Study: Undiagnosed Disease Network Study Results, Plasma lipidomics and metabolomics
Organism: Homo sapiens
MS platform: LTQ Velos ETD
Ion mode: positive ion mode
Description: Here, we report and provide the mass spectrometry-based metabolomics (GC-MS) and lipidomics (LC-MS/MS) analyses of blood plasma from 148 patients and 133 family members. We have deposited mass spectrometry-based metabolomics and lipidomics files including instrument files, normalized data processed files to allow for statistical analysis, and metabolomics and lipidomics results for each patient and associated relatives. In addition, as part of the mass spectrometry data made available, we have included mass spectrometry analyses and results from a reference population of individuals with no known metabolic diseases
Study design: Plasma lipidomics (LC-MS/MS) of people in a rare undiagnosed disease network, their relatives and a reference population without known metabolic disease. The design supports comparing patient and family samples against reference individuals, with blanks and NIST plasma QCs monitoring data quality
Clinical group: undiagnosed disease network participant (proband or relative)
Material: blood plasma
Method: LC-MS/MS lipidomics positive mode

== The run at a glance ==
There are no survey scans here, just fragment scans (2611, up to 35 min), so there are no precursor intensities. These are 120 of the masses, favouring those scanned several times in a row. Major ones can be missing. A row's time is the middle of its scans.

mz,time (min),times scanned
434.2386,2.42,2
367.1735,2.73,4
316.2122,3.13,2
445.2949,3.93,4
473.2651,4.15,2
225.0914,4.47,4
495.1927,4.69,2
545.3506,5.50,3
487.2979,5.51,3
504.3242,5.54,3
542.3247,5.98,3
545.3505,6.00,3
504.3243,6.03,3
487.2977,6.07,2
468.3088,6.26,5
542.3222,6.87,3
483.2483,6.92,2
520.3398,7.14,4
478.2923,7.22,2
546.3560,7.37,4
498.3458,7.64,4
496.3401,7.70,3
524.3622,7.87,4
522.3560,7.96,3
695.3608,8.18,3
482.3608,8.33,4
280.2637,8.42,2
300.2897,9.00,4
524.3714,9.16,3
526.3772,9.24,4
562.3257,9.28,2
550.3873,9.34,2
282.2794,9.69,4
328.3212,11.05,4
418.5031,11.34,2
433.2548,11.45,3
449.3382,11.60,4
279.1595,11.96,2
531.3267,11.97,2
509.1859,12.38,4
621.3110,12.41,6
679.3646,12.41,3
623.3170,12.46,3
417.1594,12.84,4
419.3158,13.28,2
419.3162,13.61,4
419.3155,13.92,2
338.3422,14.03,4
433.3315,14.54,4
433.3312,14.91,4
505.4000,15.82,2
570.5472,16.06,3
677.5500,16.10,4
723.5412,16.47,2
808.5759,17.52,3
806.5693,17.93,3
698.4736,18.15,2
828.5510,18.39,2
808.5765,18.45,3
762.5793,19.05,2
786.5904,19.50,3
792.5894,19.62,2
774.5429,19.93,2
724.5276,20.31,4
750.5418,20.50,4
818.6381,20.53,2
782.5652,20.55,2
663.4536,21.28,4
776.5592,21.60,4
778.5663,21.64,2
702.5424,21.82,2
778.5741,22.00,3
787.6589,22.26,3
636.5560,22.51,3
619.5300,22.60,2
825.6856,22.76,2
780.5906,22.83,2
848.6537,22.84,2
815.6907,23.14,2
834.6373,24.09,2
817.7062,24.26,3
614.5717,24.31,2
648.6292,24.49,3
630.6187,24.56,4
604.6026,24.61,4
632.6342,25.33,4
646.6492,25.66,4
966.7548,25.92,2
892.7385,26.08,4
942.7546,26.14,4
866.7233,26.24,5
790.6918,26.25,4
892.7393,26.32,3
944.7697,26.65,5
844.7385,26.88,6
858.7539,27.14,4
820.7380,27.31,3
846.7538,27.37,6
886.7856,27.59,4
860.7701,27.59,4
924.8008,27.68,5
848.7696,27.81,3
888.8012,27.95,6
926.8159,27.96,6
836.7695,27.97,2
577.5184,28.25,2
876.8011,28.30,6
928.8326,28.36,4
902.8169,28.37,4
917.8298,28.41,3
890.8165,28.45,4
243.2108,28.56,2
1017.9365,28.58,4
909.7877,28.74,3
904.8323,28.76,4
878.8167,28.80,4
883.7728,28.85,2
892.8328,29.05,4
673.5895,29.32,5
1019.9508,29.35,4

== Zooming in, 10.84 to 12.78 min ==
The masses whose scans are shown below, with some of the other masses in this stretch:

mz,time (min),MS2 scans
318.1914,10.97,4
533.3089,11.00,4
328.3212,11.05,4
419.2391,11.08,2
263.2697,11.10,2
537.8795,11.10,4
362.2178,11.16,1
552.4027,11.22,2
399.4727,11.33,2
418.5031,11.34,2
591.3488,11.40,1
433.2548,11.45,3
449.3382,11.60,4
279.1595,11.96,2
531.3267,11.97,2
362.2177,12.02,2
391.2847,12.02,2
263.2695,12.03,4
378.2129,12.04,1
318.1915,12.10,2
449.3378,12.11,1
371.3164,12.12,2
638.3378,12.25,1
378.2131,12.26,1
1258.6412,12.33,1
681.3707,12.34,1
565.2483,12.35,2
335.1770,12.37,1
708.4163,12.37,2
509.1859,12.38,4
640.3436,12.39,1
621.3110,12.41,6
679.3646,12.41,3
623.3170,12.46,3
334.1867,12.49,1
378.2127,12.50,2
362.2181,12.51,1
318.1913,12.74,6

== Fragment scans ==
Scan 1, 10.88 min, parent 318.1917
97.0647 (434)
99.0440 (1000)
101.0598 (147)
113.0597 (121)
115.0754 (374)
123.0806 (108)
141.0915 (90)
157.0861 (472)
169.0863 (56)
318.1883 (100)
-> Likely formula C15H24O6 ([M+NH4]+, ion C15H28NO6+). Estimated probability 0.88.
Chance of each structure for C15H24O6 [M+NH4]+:
CC=COC1C(C2COC(C)(C)O2)OC2OC(C)(C)OC21, p=0.11
not listed, p=0.89
Peak formulas, by exact mass:
318.1883 precursor
169.0863 C9H13O3+
157.0861 C8H13O3+
141.0915 C8H13O2+
123.0806 C8H11O+
115.0754 C6H11O2+
113.0597 C6H9O2+
101.0598 C5H9O2+
99.0440 C5H7O2+
97.0647 C6H9O+

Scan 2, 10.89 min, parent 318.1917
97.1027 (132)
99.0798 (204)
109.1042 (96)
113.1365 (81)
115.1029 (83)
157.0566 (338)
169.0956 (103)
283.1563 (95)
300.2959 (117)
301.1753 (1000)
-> Ion formula C15H28NO6+; adduct and structure open. A better scan would help confirm this.

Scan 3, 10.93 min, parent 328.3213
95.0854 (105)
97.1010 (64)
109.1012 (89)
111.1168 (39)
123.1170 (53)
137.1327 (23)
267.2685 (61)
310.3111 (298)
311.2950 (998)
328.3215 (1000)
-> [M+H]+ of C20H41NO2; probably NAE 18:0, CCCCCCCCCCCCCCCCCC(=O)NCCO or a near isomer. Estimated probability 0.70. Likely class: Organonitrogen compounds.
Peak formulas, by exact mass:
328.3215 precursor
311.2950 C20H39O2+ (NH3 lost)
310.3111 C20H40NO+ (H2O lost)
267.2685 C18H35O+ (C2H7NO lost)
123.1170 C9H15+
109.1012 C8H13+
97.1010 C7H13+
95.0854 C7H11+

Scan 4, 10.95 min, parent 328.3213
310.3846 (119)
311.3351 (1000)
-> Best ion formula, uncertain: C20H42NO2+. Much of the strong signal is not assigned to this ion.

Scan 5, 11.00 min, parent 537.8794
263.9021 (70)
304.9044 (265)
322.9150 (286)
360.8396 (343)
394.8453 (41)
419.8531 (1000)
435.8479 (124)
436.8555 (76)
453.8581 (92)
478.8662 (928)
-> Likely inorganic or metal-containing ion. Estimated probability 0.80.

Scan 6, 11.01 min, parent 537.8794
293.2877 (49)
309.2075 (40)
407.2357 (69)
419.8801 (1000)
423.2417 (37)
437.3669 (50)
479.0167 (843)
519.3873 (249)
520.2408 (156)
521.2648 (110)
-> Likely inorganic or metal-containing ion. A better scan would help confirm this. Estimated probability 0.78.

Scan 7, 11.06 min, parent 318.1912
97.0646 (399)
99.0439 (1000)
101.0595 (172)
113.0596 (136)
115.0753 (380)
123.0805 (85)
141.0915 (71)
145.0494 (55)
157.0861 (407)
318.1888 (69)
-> Likely formula C15H24O6 ([M+NH4]+, ion C15H28NO6+). Estimated probability 0.87.
Chance of each structure for C15H24O6 [M+NH4]+:
CC=COC1C(C2COC(C)(C)O2)OC2OC(C)(C)OC21, p=0.11
not listed, p=0.89
Peak formulas, by exact mass:
318.1888 precursor
157.0861 C8H13O3+
145.0494 C6H9O4+
141.0915 C8H13O2+
123.0805 C8H11O+
115.0753 C6H11O2+
113.0596 C6H9O2+
101.0595 C5H9O2+
99.0439 C5H7O2+
97.0646 C6H9O+

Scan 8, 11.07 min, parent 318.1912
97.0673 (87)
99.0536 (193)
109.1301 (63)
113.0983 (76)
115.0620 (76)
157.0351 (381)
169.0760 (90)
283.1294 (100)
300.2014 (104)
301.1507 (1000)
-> Ion formula C15H28NO6+; adduct and structure open. A better scan would help confirm this.

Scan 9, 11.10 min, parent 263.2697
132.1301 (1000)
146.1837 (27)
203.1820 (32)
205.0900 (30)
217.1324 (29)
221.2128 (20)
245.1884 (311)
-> Best ion formula, uncertain: C14H35N2O2+. A better scan would help confirm this. Much of the strong signal is not assigned to this ion.

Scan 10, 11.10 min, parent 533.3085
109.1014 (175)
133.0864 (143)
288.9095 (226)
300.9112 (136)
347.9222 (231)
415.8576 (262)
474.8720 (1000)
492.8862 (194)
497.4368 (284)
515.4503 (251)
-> Best ion formula, uncertain: C28H46NaO8+. A better scan would help confirm this.

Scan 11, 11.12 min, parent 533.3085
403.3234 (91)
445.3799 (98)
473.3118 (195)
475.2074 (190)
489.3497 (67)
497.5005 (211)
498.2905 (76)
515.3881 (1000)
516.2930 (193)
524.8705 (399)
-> Best ion formula, uncertain: C28H46NaO8+. A better scan would help confirm this.

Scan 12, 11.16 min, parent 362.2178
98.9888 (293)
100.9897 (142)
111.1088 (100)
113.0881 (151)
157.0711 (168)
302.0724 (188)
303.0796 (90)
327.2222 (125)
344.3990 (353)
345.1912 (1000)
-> Ion formula C17H32NO7+; adduct and structure open. A better scan would help confirm this.

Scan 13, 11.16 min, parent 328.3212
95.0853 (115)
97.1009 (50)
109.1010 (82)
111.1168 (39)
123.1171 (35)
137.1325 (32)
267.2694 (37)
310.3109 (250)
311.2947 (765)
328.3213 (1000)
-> [M+H]+ of C20H41NO2; probably NAE 18:0, CCCCCCCCCCCCCCCCCC(=O)NCCO or a near isomer. Estimated probability 0.70.
Peak formulas, by exact mass:
328.3213 precursor
311.2947 C20H39O2+ (NH3 lost)
310.3109 C20H40NO+ (H2O lost)
267.2694 C18H35O+ (C2H7NO lost)
137.1325 C10H17+
123.1171 C9H15+
111.1168 C8H15+
109.1010 C8H13+
97.1009 C7H13+
95.0853 C7H11+

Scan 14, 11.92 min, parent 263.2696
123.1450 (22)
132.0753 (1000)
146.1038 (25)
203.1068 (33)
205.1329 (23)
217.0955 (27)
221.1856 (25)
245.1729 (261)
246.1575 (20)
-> Best ion formula, uncertain: C14H35N2O2+. A better scan would help confirm this. Much of the strong signal is not assigned to this ion.

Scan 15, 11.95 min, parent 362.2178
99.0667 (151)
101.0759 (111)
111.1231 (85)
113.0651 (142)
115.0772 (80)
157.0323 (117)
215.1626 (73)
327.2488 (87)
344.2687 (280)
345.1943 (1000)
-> Ion formula C17H32NO7+; adduct and structure open. A better scan would help confirm this.

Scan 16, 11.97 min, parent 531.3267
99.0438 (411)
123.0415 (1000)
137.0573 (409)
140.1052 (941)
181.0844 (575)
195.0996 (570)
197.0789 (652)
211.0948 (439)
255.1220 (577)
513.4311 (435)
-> No confident match or formula.

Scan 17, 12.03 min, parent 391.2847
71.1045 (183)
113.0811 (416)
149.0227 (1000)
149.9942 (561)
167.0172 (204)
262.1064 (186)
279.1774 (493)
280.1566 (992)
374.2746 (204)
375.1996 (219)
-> Best ion formula, uncertain: C24H39O4+. Much of the strong signal is not assigned to this ion.

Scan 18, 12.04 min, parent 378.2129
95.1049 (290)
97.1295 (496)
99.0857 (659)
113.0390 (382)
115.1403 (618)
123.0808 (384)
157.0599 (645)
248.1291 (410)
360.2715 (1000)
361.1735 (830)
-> Low-mass fragments fit 123.0808 C8H11O+, 113.0390 C9H5+.

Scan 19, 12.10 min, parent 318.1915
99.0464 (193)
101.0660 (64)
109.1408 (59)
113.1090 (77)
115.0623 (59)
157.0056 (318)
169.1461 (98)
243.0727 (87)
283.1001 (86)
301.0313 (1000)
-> Ion formula C15H28NO6+; adduct and structure open. A better scan would help confirm this. Much of the strong signal is not assigned to this ion.

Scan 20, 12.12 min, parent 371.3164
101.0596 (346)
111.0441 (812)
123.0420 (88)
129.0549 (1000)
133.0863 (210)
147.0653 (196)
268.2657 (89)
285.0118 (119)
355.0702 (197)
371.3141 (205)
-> [M+H]+ of C22H42O4; best candidate, uncertain: Di(2-ethylhexyl) adipate, CCCCC(CC)COC(=O)CCCCC(=O)OCC(CC)CCCC. Estimated probability 0.65.
Chance of each structure for C22H42O4 [M+H]+:
Di(2-ethylhexyl) adipate, CCCCC(CC)COC(=O)CCCCC(=O)OCC(CC)CCCC, p=0.65
Dioctyl adipate, CCCCCCCCOC(=O)CCCCC(=O)OCCCCCCCC, p=0.11
not listed, p=0.24
Peak formulas, by exact mass:
371.3141 precursor
147.0653 C6H11O4+
129.0549 C6H9O3+
111.0441 C6H7O2+
101.0596 C5H9O2+

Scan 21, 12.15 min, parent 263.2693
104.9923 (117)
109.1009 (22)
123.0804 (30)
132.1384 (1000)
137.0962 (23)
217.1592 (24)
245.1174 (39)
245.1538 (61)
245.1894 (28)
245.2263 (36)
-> Best ion formula, uncertain: C14H35N2O2+. Estimated probability 0.74.
Peak formulas, by exact mass:
132.1384 C7H18NO+

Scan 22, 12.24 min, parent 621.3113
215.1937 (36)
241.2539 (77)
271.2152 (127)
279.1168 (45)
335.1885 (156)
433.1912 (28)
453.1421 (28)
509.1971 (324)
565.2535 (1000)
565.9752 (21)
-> Ion formula C33H51O7P2+; adduct and structure open. A better scan would help confirm this. Much of the strong signal is not assigned to this ion.

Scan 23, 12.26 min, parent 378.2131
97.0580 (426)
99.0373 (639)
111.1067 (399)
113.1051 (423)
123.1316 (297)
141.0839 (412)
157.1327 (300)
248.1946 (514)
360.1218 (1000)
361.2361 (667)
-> Best ion formula, uncertain: C17H32NO8+. A better scan would help confirm this.

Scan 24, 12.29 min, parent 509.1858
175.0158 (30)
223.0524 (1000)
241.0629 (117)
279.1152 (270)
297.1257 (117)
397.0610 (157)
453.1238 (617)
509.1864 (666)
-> Likely metal adduct ion. Estimated probability 0.66.

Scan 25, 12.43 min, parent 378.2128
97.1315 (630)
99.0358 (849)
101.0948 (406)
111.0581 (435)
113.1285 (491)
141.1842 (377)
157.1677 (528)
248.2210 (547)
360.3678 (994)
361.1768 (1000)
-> Best ion formula, uncertain: C17H32NO8+. A better scan would help confirm this.

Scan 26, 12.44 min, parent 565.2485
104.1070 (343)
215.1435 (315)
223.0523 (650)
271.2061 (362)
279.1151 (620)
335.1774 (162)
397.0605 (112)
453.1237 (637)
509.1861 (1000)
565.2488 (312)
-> Best ion formula, uncertain: C29H43O7P2+. Estimated probability 0.58.
Peak formulas, by exact mass:
565.2488 precursor
509.1861 C25H35O7P2+ (C4H8 lost)
453.1237 C21H27O7P2+
397.0605 C17H19O7P2+
335.1774 C19H28O3P+
279.1151 C15H20O3P+
271.2061 C19H27O+
223.0523 C11H12O3P+
215.1435 C15H19O+

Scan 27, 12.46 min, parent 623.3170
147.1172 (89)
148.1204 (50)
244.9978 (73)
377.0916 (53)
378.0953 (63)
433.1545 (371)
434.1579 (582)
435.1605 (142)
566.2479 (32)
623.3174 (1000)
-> Best ion formula, uncertain: C33H51O7P2+. What was isolated is the M+2 isotope of that ion.

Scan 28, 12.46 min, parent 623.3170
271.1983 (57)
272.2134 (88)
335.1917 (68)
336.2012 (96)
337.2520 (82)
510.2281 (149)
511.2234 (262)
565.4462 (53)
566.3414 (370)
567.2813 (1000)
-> Best ion formula, uncertain: C33H51O7P2+. What was isolated is the M+2 isotope of that ion. Estimated probability 0.74.

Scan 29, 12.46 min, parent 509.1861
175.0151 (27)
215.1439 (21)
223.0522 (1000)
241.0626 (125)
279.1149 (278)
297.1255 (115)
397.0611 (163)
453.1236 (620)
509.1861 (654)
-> Likely metal adduct ion. Estimated probability 0.66.

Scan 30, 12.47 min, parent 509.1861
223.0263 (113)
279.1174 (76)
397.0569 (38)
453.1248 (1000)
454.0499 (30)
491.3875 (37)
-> Mass differences fit C4H8 to 453.1248. Ranked ion formulas (unconfirmed): C34H25N2O3+, score 0.21.

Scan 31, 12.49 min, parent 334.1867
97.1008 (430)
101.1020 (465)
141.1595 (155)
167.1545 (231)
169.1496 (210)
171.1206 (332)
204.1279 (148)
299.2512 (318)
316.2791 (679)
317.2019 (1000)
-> Best ion formula, uncertain: C15H28NO7+. A better scan would help confirm this.

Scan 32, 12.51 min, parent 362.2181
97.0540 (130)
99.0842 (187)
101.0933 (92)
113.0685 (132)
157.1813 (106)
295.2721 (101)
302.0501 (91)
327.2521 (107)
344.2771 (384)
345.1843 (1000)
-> Best ion formula, uncertain: C17H32NO7+. A better scan would help confirm this.

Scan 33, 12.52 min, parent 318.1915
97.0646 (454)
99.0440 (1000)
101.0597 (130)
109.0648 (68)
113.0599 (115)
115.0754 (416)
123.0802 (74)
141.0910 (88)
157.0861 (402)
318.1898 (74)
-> Likely formula C15H24O6 ([M+NH4]+, ion C15H28NO6+). Estimated probability 0.88.
Chance of each structure for C15H24O6 [M+NH4]+:
CC=COC1C(C2COC(C)(C)O2)OC2OC(C)(C)OC21, p=0.11
not listed, p=0.89
Peak formulas, by exact mass:
318.1898 precursor
157.0861 C8H13O3+
141.0910 C8H13O2+
123.0802 C8H11O+
115.0754 C6H11O2+
113.0599 C6H9O2+
109.0648 C7H9O+
101.0597 C5H9O2+
99.0440 C5H7O2+
97.0646 C6H9O+

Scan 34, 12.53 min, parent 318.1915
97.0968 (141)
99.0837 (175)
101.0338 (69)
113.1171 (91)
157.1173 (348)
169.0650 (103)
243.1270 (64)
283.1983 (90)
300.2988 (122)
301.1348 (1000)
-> Ion formula C15H28NO6+; adduct and structure open. A better scan would help confirm this. Much of the strong signal is not assigned to this ion.

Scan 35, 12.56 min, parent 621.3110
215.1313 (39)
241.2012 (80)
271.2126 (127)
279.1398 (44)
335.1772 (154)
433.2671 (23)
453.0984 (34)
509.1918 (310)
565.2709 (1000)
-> Ion formula C33H51O7P2+; adduct and structure open. A better scan would help confirm this. Much of the strong signal is not assigned to this ion.

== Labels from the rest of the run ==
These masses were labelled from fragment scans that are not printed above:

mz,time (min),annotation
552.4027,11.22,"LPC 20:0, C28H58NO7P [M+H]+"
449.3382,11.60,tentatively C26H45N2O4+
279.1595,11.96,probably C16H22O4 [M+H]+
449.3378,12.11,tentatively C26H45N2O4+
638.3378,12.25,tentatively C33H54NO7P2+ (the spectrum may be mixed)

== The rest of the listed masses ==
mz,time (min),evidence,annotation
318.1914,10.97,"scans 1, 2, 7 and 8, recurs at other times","probably C15H24O6 [M+NH4]+ (perhaps background, or a peak's tail)"
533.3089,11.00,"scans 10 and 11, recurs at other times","tentatively C28H46NaO8+ (perhaps background, or a peak's tail)"
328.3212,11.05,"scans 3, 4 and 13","likely NAE 18:0 or an isomer, C20H41NO2 [M+H]+"
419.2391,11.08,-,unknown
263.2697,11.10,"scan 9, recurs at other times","tentatively C14H35N2O2+ (the spectrum may be mixed) (perhaps background, or a peak's tail)"
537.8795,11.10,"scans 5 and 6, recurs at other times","probably an inorganic or metal-containing ion (perhaps background, or a peak's tail)"
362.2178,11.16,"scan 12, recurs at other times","probably C17H32NO7+ (perhaps background, or a peak's tail)"
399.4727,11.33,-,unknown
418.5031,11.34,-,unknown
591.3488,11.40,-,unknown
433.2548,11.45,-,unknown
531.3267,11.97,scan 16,unknown
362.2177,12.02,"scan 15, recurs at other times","probably C17H32NO7+ (perhaps background, or a peak's tail)"
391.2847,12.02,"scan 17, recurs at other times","tentatively C24H39O4+ (the spectrum may be mixed) (perhaps background, or a peak's tail)"
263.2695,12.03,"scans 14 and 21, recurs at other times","tentatively C14H35N2O2+ (the spectrum may be mixed) (perhaps background, or a peak's tail)"
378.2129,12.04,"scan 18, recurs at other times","unknown (perhaps background, or a peak's tail)"
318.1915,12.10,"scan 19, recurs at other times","probably C15H28NO6+ (the spectrum may be mixed) (perhaps background, or a peak's tail)"
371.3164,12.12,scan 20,"tentatively Di(2-ethylhexyl) adipate, C22H42O4 [M+H]+, usually a lab contaminant"
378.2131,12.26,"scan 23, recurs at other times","tentatively C17H32NO8+ (perhaps background, or a peak's tail)"
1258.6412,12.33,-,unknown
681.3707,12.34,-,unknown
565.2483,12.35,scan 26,tentatively C29H43O7P2+
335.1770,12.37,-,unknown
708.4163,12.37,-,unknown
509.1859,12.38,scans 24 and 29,probably a metal adduct ion
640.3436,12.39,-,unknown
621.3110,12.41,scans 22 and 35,probably C33H51O7P2+ (the spectrum may be mixed)
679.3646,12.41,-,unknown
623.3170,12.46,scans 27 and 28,perhaps an isotope peak of C33H51O7P2+
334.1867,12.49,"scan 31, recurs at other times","tentatively C15H28NO7+ (perhaps background, or a peak's tail)"
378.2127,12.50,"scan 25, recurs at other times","tentatively C17H32NO8+ (perhaps background, or a peak's tail)"
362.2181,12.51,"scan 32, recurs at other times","tentatively C17H32NO7+ (perhaps background, or a peak's tail)"
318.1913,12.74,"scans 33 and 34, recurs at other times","probably C15H24O6 [M+NH4]+ (perhaps background, or a peak's tail)"